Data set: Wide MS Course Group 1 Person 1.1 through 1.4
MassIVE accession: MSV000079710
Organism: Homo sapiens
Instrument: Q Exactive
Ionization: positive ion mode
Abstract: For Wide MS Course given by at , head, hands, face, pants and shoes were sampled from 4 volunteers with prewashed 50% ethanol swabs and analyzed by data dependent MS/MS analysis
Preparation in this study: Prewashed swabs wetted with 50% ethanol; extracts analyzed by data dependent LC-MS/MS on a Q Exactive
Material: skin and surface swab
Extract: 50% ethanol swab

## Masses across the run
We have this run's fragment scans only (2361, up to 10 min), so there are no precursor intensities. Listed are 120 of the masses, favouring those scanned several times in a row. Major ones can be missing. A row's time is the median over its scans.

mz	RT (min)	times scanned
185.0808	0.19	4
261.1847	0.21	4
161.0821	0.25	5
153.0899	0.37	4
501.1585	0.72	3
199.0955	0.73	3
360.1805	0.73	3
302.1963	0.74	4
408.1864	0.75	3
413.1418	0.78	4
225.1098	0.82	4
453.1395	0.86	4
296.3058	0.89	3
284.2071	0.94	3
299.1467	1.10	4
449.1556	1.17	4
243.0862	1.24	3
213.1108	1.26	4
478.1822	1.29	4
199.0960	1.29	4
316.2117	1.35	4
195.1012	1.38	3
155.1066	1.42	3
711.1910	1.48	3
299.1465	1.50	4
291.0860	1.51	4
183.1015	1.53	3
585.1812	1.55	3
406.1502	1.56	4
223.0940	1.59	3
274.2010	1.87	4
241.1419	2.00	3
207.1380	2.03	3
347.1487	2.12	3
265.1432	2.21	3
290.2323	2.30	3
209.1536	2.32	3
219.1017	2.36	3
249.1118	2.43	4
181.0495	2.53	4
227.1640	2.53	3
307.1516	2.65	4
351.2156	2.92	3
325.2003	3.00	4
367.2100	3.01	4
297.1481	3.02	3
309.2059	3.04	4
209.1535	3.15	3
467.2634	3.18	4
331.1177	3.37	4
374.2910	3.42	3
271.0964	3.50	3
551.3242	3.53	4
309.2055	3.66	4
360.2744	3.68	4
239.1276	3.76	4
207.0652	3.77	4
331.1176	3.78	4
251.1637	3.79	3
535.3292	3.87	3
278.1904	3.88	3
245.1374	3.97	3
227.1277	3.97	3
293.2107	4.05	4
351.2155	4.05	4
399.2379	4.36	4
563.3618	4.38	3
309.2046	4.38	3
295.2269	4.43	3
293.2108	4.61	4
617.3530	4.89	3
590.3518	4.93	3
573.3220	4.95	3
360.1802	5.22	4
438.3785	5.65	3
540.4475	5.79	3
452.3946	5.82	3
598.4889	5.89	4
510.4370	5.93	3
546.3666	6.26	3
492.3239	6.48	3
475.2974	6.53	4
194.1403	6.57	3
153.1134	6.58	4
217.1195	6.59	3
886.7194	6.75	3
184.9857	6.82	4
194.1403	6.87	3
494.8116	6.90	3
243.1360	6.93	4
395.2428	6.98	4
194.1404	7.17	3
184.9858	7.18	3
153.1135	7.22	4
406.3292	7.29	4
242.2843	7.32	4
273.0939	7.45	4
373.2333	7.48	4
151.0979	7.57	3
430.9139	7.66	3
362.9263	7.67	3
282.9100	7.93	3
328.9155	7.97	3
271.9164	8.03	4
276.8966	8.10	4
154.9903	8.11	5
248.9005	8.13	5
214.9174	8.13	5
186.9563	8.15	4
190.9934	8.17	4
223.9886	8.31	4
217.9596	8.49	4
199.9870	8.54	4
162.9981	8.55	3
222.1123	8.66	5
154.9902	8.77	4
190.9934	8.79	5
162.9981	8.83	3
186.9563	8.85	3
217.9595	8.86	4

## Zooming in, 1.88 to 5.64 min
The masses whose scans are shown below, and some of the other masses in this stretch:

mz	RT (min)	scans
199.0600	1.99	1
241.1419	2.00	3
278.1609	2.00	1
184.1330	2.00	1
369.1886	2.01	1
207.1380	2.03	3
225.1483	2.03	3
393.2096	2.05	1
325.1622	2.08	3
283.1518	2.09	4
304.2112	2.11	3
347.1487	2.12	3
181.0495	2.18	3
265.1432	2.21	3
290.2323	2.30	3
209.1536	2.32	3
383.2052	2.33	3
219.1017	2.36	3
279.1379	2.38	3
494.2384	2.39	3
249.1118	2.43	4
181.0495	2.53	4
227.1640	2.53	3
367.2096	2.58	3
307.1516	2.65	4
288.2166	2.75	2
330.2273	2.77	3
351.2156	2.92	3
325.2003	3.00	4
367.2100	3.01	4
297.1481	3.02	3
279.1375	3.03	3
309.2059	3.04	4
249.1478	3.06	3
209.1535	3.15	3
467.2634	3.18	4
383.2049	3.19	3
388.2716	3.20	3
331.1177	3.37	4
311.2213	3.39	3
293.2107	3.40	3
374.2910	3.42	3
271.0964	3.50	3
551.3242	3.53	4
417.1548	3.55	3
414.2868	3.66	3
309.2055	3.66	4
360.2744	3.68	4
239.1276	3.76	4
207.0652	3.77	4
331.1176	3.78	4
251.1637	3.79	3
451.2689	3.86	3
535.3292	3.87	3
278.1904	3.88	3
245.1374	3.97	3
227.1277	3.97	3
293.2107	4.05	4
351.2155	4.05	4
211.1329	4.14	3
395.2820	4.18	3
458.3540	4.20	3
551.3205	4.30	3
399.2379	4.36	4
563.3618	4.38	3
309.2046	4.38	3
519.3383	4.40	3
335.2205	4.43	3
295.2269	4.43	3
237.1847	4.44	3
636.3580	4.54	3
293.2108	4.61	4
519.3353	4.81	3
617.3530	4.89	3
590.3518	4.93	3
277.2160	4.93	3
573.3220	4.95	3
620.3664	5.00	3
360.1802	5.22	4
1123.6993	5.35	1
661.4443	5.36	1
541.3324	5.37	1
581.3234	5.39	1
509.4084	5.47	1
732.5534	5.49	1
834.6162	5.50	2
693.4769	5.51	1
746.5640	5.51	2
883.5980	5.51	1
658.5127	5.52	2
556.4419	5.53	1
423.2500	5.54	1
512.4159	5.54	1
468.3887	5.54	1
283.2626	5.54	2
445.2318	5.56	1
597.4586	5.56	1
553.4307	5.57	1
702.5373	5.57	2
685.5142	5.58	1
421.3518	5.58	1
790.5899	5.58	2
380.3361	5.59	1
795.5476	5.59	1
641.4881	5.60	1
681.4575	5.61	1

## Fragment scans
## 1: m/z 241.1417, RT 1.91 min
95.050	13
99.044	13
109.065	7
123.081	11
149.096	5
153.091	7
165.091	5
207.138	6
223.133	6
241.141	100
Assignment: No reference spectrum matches. No confident formula. Neutral losses: H2O to 223.133. By mass alone: 149.096 C10H13O+, 109.065 C7H9O+.

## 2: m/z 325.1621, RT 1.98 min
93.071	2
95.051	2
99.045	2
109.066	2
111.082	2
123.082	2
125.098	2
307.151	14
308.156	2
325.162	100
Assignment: Ion formula probably C15H26NaO6+. This scan alone may not settle the call.

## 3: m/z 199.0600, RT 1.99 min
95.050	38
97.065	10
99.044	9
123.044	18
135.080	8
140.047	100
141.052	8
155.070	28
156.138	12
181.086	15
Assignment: Tentatively Syringic acid, COc1cc(C(=O)O)cc(OC)c1O or a related isomer (C9H10O5, [M+H]+). Likely class: Benzene and substituted derivatives.
Fragment ions: 95.050 C6H7O+ | 97.065 C6H9O+ | 99.044 C5H7O2+ | 123.044 C7H7O2+ | 140.047 C7H8O3+• | 155.070 C8H11O3+
Structure candidates for C9H10O5 [M+H]+, most likely first: Syringic acid, COc1cc(C(=O)O)cc(OC)c1O 0.33 | 3-Hydroxy-4,5-dimethoxybenzoic acid, COc1cc(C(=O)O)cc(O)c1OC 0.16 | not listed 0.51

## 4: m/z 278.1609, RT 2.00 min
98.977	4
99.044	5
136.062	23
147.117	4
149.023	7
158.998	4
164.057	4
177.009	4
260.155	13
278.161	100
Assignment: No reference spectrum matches. No confident formula. By mass alone: 164.057 C6H6N5O+, 147.117 C11H15+, 136.062 C5H6N5+, 99.044 C5H7O2+.

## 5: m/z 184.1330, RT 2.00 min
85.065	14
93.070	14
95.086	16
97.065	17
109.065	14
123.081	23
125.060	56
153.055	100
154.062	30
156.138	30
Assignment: Ion formula C10H18NO2+; adduct and structure open.
Fragment ions: 85.065 C5H9O+ | 93.070 C7H9+ | 95.086 C7H11+ | 97.065 C6H9O+ | 109.065 C7H9O+ | 125.060 C7H9O2+ | 156.138 C9H18NO+

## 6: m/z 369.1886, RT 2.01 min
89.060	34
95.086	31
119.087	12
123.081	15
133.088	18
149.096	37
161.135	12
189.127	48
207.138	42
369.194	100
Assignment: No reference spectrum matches. Formula candidates: C17H30NaO7+ 0.11. By mass alone: 149.096 C10H13O+, 95.086 C7H11+, 89.060 C4H9O2+.

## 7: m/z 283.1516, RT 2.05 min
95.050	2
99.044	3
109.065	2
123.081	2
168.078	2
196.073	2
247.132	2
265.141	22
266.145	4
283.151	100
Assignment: C13H24NaO5+; most likely C13H24O5 as [M+Na]+. No structure assigned.
Fragment ions: 95.050 C6H7O+ | 99.044 C5H7O2+ | 109.065 C7H9O+ | 265.141 C13H22NaO4+ | 283.151 C13H24NaO5+ (precursor)

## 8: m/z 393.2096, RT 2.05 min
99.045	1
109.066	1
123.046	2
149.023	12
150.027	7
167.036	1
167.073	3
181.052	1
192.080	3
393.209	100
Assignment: Ion formula probably C16H34NaO9+. Another ion of the same compound would help confirm this.

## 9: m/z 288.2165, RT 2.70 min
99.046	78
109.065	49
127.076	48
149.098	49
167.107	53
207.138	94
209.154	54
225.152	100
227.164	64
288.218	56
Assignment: Ion formula probably C15H30NO4+.

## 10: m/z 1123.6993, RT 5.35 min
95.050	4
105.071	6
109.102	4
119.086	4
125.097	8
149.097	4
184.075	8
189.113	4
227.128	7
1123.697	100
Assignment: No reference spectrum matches. No confident formula. By mass alone: 149.097 C10H13O+, 119.086 C9H11+, 109.102 C8H13+, 105.071 C8H9+.

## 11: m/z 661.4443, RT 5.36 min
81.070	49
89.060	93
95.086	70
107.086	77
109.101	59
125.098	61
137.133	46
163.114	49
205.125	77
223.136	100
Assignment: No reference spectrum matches. No confident formula. By mass alone: 137.133 C10H17+, 109.101 C8H13+, 107.086 C8H11+, 95.086 C7H11+, 89.060 C4H9O2+, 81.070 C6H9+.

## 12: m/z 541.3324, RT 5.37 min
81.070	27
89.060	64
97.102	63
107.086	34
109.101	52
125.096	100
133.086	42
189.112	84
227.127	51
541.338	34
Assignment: Ion formula probably C27H50NaO9+. The call may need more than this one scan.
Fragment ions: 81.070 C6H9+ | 89.060 C4H9O2+ | 97.102 C7H13+ | 107.086 C8H11+ | 109.101 C8H13+ | 133.086 C6H13O3+ | 189.112 C9H17O4+ | 227.127 C12H19O4+ | 541.338 C27H50NaO9+ (precursor)
Structure candidates for C27H50O9 [M+Na]+, most likely first: CCCCCCCCC(CC(=O)O)OC(=O)CC(CCCCCCC)OC1OC(C)C(O)C(O)C1O (in silico) 0.08 | CCCCCCCC(CC(=O)OC)OC(=O)CC(CCCCCCC)OC1OC(C)C(O)C(O)C1O (in silico) 0.03 | not listed 0.89

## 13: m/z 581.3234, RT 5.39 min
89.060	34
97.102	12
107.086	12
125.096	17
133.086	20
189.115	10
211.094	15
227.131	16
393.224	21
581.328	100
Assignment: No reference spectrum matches. No confident formula. By mass alone: 133.086 C6H13O3+, 107.086 C8H11+, 97.102 C7H13+, 89.060 C4H9O2+.

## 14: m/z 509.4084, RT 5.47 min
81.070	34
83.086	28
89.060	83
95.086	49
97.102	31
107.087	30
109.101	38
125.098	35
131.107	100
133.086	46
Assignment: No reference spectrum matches. No confident formula. By mass alone: 133.086 C6H13O3+, 131.107 C7H15O2+, 109.101 C8H13+, 97.102 C7H13+, 95.086 C7H11+, 89.060 C4H9O2+, 83.086 C6H11+, 81.070 C6H9+.

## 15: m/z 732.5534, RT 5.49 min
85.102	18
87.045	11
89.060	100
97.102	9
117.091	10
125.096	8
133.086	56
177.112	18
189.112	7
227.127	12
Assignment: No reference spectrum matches. Formula candidates: C40H79NO8P+ 0.85. If right, neutral C40H78NO8P, [M+H]+. If C40H79NO8P+: fragments: 227.127 C12H19O4+, 189.112 C9H17O4+, 117.091 C6H13O2+, 97.102 C7H13+, 87.045 C4H7O2+, 85.102 C6H13+.

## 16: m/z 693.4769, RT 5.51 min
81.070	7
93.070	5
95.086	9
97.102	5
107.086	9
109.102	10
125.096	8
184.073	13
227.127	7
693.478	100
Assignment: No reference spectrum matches. No confident formula. By mass alone: 109.102 C8H13+, 107.086 C8H11+, 97.102 C7H13+, 95.086 C7H11+, 93.070 C7H9+, 81.070 C6H9+.

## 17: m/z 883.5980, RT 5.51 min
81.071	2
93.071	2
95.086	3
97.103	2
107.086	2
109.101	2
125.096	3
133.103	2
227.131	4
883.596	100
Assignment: Ion formula probably C43H88NaO16+. Another ion of the same compound would help confirm this.

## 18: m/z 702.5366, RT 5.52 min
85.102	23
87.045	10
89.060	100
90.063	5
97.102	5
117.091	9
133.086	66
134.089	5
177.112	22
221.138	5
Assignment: C35H76NO12+; most likely C35H72O12 as [M+NH4]+. No structure assigned. Likely class: Organooxygen compounds.
Fragment ions: 85.102 C6H13+ | 87.045 C4H7O2+ | 89.060 C4H9O2+ | 97.102 C7H13+ | 117.091 C6H13O2+ | 133.086 C6H13O3+ | 177.112 C8H17O4+ | 221.138 C10H21O5+
Structure candidates for C35H72O12 [M+NH4]+, most likely first: CCCCCCCCCCCCCOCCOCCOCCOCCOCCOCCOCCOCCOCCOCCOCCO 0.47 | CC(C)CCCCCCCCCCOCCOCCOCCOCCOCCOCCOCCOCCOCCOCCOCCO 0.04 | not listed 0.49

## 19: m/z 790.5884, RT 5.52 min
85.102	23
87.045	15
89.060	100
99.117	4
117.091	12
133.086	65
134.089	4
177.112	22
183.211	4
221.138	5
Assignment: C39H84NO14+; most likely C39H80O14 as [M+NH4]+. No structure assigned.
Fragment ions: 85.102 C6H13+ | 87.045 C4H7O2+ | 89.060 C4H9O2+ | 99.117 C7H15+ | 117.091 C6H13O2+ | 133.086 C6H13O3+ | 177.112 C8H17O4+ | 183.211 C13H27+ | 221.138 C10H21O5+
Structure candidates for C39H80O14 [M+NH4]+, most likely first: CCCCCCCCCCCCCOCCOCCOCCOCCOCCOCCOCCOCCOCCOCCOCCOCCOCCO 0.45 | CC(C)CCCCCCCCCCOCCOCCOCCOCCOCCOCCOCCOCCOCCOCCOCCOCCOCCO 0.05 | not listed 0.50

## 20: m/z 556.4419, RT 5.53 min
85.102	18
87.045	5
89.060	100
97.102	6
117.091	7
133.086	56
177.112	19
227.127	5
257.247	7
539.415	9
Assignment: Tentatively Octaethylene glycol monododecyl ether, CCCCCCCCCCCCOCCOCCOCCOCCOCCOCCOCCOCCO or a related isomer (C28H58O9, [M+NH4]+). Likely class: Organooxygen compounds.
Fragment ions: 85.102 C6H13+ | 87.045 C4H7O2+ | 89.060 C4H9O2+ | 97.102 C7H13+ | 117.091 C6H13O2+ | 133.086 C6H13O3+ | 177.112 C8H17O4+ | 227.127 C12H19O4+ | 257.247 C16H33O2+ | 539.415 C28H59O9+

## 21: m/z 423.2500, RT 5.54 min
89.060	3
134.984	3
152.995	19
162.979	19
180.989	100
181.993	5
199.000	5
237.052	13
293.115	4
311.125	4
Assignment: [M+H]+ of C20H39O7P, probably dibutyl 2-dibutoxyphosphorylbutanedioate, CCCCOC(=O)CC(C(=O)OCCCC)P(=O)(OCCCC)OCCCC.
Fragment ions: 152.995 C3H6O5P+ | 162.979 C4H4O5P+ | 180.989 C4H6O6P+ | 199.000 C4H8O7P+ | 237.052 C8H14O6P+
Structure candidates for C20H39O7P [M+H]+, most likely first: dibutyl 2-dibutoxyphosphorylbutanedioate, CCCCOC(=O)CC(C(=O)OCCCC)P(=O)(OCCCC)OCCCC 0.75 | not listed 0.25

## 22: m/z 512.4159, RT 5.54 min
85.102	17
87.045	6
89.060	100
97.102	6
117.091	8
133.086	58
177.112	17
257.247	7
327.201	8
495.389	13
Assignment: Tentatively Dodecylheptaglycol, CCCCCCCCCCCCOCCOCCOCCOCCOCCOCCOCCO or a related isomer (C26H54O8, [M+NH4]+). Likely class: Organooxygen compounds.
Fragment ions: 85.102 C6H13+ | 87.045 C4H7O2+ | 89.060 C4H9O2+ | 97.102 C7H13+ | 117.091 C6H13O2+ | 133.086 C6H13O3+ | 177.112 C8H17O4+ | 257.247 C16H33O2+ | 327.201 C14H31O8+ | 495.389 C26H55O8+

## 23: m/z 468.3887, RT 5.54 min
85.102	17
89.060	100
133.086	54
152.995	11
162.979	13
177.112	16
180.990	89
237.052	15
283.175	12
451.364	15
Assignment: C24H54NO7+; most likely C24H50O7 as [M+NH4]+. No structure assigned. Likely class: Organooxygen compounds.
Fragment ions: 85.102 C6H13+ | 283.175 C12H27O7+ | 451.364 C24H51O7+
Structure candidates for C24H50O7 [M+NH4]+, most likely first: Hexaethylene glycol monododecyl ether, CCCCCCCCCCCCOCCOCCOCCOCCOCCOCCO 0.44 | not listed 0.56

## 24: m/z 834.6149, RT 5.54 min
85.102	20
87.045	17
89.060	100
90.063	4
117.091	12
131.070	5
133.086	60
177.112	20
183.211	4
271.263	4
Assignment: Tentatively CCCCCCCCCCCCCOCCOCCOCCOCCOCCOCCOCCOCCOCCOCCOCCOCCOCCOCCO or a related isomer (C41H84O15, [M+NH4]+). Likely class: Organooxygen compounds.
Fragment ions: 85.102 C6H13+ | 87.045 C4H7O2+ | 89.060 C4H9O2+ | 117.091 C6H13O2+ | 131.070 C6H11O3+ | 133.086 C6H13O3+ | 177.112 C8H17O4+
Structure candidates for C41H84O15 [M+NH4]+, most likely first: CCCCCCCCCCCCCOCCOCCOCCOCCOCCOCCOCCOCCOCCOCCOCCOCCOCCOCCO 0.37 | CC(C)CCCCCCCCCCOCCOCCOCCOCCOCCOCCOCCOCCOCCOCCOCCOCCOCCOCCO 0.05 | not listed 0.58

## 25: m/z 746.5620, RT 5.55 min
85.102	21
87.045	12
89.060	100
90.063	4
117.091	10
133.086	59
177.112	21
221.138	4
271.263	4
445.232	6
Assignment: Tentatively CCCCCCCCCCCCCOCCOCCOCCOCCOCCOCCOCCOCCOCCOCCOCCOCCO or a related isomer (C37H76O13, [M+NH4]+).
Fragment ions: 85.102 C6H13+ | 87.045 C4H7O2+ | 89.060 C4H9O2+ | 117.091 C6H13O2+ | 133.086 C6H13O3+ | 177.112 C8H17O4+ | 221.138 C10H21O5+ | 271.263 C17H35O2+
Structure candidates for C37H76O13 [M+NH4]+, most likely first: CCCCCCCCCCCCCOCCOCCOCCOCCOCCOCCOCCOCCOCCOCCOCCOCCO 0.37 | CC(C)CCCCCCCCCCOCCOCCOCCOCCOCCOCCOCCOCCOCCOCCOCCOCCO 0.04 | not listed 0.59

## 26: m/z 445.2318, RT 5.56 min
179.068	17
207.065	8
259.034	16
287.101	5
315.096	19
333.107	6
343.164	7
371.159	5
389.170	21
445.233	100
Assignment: Elutes with scan 21, and together they fit one molecule, C20H39O7P, as [M+H]+ there and [M+Na]+ here. [M+Na]+ of C20H39O7P; best candidate, uncertain: dibutyl 2-dibutoxyphosphorylbutanedioate, CCCCOC(=O)CC(C(=O)OCCCC)P(=O)(OCCCC)OCCCC. Likely class: Organic phosphonic acids and derivatives.
Fragment ions: 179.068 C8H12NaO3+ | 207.065 C11H11O4+ | 259.034 C8H13NaO6P+ | 287.101 C11H21NaO5P+ | 315.096 C12H21NaO6P+ | 333.107 C12H23NaO7P+ | 343.164 C15H29NaO5P+ | 371.159 C16H29NaO6P+ | 389.170 C16H31NaO7P+ | 445.233 C20H39NaO7P+ (precursor)
Structure candidates for C20H39O7P [M+Na]+, most likely first: dibutyl 2-dibutoxyphosphorylbutanedioate, CCCCOC(=O)CC(C(=O)OCCCC)P(=O)(OCCCC)OCCCC 0.51 | CC(C)COC(=O)CC(C(=O)OCC(C)C)P(=O)(OCC(C)C)OCC(C)C (in silico) 0.06 | not listed 0.43

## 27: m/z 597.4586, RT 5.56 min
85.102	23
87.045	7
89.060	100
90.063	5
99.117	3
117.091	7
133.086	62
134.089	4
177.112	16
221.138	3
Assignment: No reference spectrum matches. Formula candidates: C31H65O10+ 0.25. By mass alone: 133.086 C6H13O3+, 117.091 C6H13O2+, 89.060 C4H9O2+, 87.045 C4H7O2+, 85.102 C6H13+.

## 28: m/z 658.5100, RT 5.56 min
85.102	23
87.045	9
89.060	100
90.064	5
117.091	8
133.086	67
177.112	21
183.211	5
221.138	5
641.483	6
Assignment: Tentatively C13-Alcohol-10-ethoxylate, CCCCCCCCCCCCCOCCOCCOCCOCCOCCOCCOCCOCCOCCOCCO or a related isomer (C33H68O11, [M+NH4]+). Likely class: Organooxygen compounds.
Fragment ions: 85.102 C6H13+ | 87.045 C4H7O2+ | 89.060 C4H9O2+ | 117.091 C6H13O2+ | 133.086 C6H13O3+ | 177.112 C8H17O4+ | 183.211 C13H27+ | 221.138 C10H21O5+ | 641.483 C33H69O11+
Structure candidates for C33H68O11 [M+NH4]+, most likely first: C13-Alcohol-10-ethoxylate, CCCCCCCCCCCCCOCCOCCOCCOCCOCCOCCOCCOCCOCCOCCO 0.41 | CC(C)CCCCCCCCCCOCCOCCOCCOCCOCCOCCOCCOCCOCCOCCO 0.05 | not listed 0.54

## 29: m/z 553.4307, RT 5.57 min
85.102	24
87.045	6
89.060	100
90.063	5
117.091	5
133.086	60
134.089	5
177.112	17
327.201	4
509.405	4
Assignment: C29H61O9+; most likely C29H60O9 as [M+H]+. No structure assigned. Likely class: Organooxygen compounds.
Fragment ions: 85.102 C6H13+ | 87.045 C4H7O2+ | 89.060 C4H9O2+ | 117.091 C6H13O2+ | 133.086 C6H13O3+ | 177.112 C8H17O4+ | 509.405 C27H57O8+
Structure candidates for C29H60O9 [M+H]+, most likely first: CCCCCCCCCCCCCOCCOCCOCCOCCOCCOCCOCCOCCO 0.36 | CC(C)CCCCCCCCCCOCCOCCOCCOCCOCCOCCOCCOCCO 0.05 | not listed 0.59

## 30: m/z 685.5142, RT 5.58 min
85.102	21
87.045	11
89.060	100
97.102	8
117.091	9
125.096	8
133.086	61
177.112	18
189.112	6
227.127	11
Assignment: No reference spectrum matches. No confident formula. By mass alone: 133.086 C6H13O3+, 117.091 C6H13O2+, 97.102 C7H13+, 89.060 C4H9O2+, 87.045 C4H7O2+, 85.102 C6H13+.

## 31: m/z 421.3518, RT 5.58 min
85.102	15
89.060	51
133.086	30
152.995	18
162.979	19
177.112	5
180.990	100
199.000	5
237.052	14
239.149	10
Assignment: C23H49O6+; most likely C23H48O6 as [M+H]+. No structure assigned. Some main peaks are unassigned, so the spectrum may be mixed.

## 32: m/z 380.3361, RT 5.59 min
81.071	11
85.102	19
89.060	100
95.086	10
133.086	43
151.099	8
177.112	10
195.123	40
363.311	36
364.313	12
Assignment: [M+NH4]+ of C20H42O5; probably 3,6,9,12-Tetraoxatetracosan-1-ol, CCCCCCCCCCCCOCCOCCOCCOCCO or a near isomer. Likely class: Organooxygen compounds.
Fragment ions: 85.102 C6H13+ | 95.086 C7H11+ | 195.123 C8H19O5+ | 363.311 C20H43O5+

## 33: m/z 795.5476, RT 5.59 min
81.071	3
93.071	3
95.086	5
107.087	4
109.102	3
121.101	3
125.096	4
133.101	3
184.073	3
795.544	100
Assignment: Appears at about the same time as scan 19, and the two masses fit one molecule, C39H80O14, as [M+NH4]+ there and [M+Na]+ here. From this scan alone: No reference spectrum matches. No confident formula. By mass alone: 133.101 C10H13+, 109.102 C8H13+, 95.086 C7H11+, 81.071 C6H9+.

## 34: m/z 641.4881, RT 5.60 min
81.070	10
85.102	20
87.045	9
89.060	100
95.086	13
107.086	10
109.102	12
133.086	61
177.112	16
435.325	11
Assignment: Comes out with scan 28, and the two masses fit one molecule, C33H68O11, as [M+NH4]+ there and [M+H]+ here. From this scan alone: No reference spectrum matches. No confident formula. By mass alone: 133.086 C6H13O3+, 109.102 C8H13+, 107.086 C8H11+, 95.086 C7H11+, 89.060 C4H9O2+, 87.045 C4H7O2+, 85.102 C6H13+, 81.070 C6H9+.

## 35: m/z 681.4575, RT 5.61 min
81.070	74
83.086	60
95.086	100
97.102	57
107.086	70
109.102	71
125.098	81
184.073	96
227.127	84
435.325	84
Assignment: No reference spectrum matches. No confident formula. By mass alone: 109.102 C8H13+, 107.086 C8H11+, 97.102 C7H13+, 95.086 C7H11+, 83.086 C6H11+, 81.070 C6H9+.

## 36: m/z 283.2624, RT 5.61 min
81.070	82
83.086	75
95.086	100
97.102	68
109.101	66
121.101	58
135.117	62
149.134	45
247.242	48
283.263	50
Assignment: C18H35O2+; most likely C18H34O2 as [M+H]+. No structure assigned. Likely class: Fatty Acyls.
Fragment ions: 81.070 C6H9+ | 83.086 C6H11+ | 95.086 C7H11+ | 97.102 C7H13+ | 109.101 C8H13+ | 135.117 C10H15+ | 247.242 C18H31+ | 283.263 C18H35O2+ (precursor)

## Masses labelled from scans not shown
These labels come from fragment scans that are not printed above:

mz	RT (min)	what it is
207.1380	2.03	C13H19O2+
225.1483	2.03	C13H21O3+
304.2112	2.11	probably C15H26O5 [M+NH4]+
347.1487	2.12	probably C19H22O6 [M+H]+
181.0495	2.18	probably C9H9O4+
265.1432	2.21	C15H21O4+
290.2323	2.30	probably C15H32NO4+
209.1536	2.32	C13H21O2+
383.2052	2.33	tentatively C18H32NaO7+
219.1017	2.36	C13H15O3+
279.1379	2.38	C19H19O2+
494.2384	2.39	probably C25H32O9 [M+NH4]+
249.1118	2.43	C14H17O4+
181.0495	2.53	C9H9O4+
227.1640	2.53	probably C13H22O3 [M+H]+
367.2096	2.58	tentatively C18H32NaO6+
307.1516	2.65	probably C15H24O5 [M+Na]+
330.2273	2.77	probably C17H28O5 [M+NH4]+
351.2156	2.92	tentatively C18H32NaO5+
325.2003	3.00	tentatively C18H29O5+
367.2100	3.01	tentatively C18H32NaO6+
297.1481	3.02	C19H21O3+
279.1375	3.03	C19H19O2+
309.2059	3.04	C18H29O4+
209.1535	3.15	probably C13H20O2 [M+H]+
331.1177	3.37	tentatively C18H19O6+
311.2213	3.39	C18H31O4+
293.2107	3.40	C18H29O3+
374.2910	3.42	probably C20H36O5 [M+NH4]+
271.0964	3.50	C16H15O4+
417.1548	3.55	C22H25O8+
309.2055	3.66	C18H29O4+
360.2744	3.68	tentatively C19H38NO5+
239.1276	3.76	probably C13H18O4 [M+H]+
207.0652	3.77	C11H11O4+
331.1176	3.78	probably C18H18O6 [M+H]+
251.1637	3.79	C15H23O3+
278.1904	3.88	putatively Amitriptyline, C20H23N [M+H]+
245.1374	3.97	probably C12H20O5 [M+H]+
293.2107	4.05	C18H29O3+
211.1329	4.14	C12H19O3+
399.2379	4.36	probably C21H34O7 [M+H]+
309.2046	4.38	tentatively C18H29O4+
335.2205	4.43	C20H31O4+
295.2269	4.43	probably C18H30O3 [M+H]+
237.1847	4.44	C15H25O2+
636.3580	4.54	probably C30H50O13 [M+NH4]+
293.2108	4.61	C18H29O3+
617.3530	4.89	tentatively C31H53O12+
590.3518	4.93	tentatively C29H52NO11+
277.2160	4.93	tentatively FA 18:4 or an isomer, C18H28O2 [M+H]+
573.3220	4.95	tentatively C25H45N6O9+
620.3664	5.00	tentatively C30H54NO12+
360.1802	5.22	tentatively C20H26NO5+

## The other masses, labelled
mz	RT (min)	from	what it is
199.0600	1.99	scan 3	tentatively Syringic acid or an isomer, C9H10O5 [M+H]+
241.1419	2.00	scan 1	unknown
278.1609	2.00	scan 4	unknown
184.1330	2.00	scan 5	C10H18NO2+
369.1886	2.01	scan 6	unknown
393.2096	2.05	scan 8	tentatively C16H34NaO9+
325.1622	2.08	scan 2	tentatively C15H26NaO6+
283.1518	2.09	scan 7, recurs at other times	probably C13H24O5 [M+Na]+ (perhaps background, or a peak's tail)
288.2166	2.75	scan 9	tentatively C15H30NO4+
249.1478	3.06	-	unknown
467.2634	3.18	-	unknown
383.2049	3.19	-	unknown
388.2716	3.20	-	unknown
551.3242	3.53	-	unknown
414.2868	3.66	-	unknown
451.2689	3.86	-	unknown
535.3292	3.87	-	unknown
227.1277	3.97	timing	probably [M+H-H2O]+ of the molecule that gives 245.1374 (C12H20O5)
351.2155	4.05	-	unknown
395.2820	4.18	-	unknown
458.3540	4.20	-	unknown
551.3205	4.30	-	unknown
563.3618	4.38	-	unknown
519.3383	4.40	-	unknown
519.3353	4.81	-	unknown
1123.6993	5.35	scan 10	unknown
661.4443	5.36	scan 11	unknown
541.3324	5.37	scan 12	tentatively C27H50NaO9+
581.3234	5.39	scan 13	unknown
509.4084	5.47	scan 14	unknown
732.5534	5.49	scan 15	unknown
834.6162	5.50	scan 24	tentatively CCCCCCCCCCCCCOCCOCCOCCOCCOCCOCCOCCOCCOCCOCCOCCOCCOCCOCCO or an isomer, C41H84O15 [M+NH4]+, usually a lab contaminant
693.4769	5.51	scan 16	unknown
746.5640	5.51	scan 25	tentatively CCCCCCCCCCCCCOCCOCCOCCOCCOCCOCCOCCOCCOCCOCCOCCOCCO or an isomer, C37H76O13 [M+NH4]+, usually a lab contaminant
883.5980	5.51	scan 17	tentatively C43H88NaO16+
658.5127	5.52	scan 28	tentatively C13-Alcohol-10-ethoxylate or an isomer, C33H68O11 [M+NH4]+, usually a lab contaminant
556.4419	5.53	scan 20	tentatively Octaethylene glycol monododecyl ether or an isomer, C28H58O9 [M+NH4]+, usually a lab contaminant
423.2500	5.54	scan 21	likely dibutyl 2-dibutoxyphosphorylbutanedioate, C20H39O7P [M+H]+, usually a lab contaminant
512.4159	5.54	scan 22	tentatively Dodecylheptaglycol or an isomer, C26H54O8 [M+NH4]+, usually a lab contaminant
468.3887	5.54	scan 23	probably C24H50O7 [M+NH4]+
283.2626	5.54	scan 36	probably C18H34O2 [M+H]+
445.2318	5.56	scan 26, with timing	probably [M+Na]+ of the molecule that gives 423.2500 (likely dibutyl 2-dibutoxyphosphorylbutanedioate), usually a lab contaminant
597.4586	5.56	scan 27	unknown
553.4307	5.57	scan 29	probably C29H60O9 [M+H]+
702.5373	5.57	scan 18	probably C35H72O12 [M+NH4]+
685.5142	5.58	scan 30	unknown
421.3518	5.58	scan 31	probably C23H48O6 [M+H]+ (the spectrum may be mixed), in a PEG-type series, so probably a contaminant
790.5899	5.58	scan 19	probably C39H80O14 [M+NH4]+
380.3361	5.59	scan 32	likely 3,6,9,12-Tetraoxatetracosan-1-ol or an isomer, C20H42O5 [M+NH4]+, usually a lab contaminant
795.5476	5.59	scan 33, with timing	probably [M+Na]+ of the molecule that gives 790.5899 (C39H80O14)
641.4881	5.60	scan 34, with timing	probably [M+H]+ of the molecule that gives 658.5127 (tentatively C13-Alcohol-10-ethoxylate or an isomer), usually a lab contaminant
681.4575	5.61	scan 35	unknown

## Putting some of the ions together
- At 3.97 min, 2 masses probably come from one molecule, C12H20O5: 245.1374 [M+H]+ and 227.1277 [M+H-H2O]+.
- At 5.52 min, 2 masses probably come from one molecule, tentatively C13-Alcohol-10-ethoxylate or an isomer (C33H68O11), usually a lab contaminant: 658.5127 [M+NH4]+ and 641.4881 [M+H]+.
- At 5.54 min, 2 masses probably come from one molecule, likely dibutyl 2-dibutoxyphosphorylbutanedioate (C20H39O7P), usually a lab contaminant: 423.2500 [M+H]+ and 445.2318 [M+Na]+.
- At 5.58 min, 2 masses probably come from one molecule, C39H80O14: 790.5899 [M+NH4]+ and 795.5476 [M+Na]+.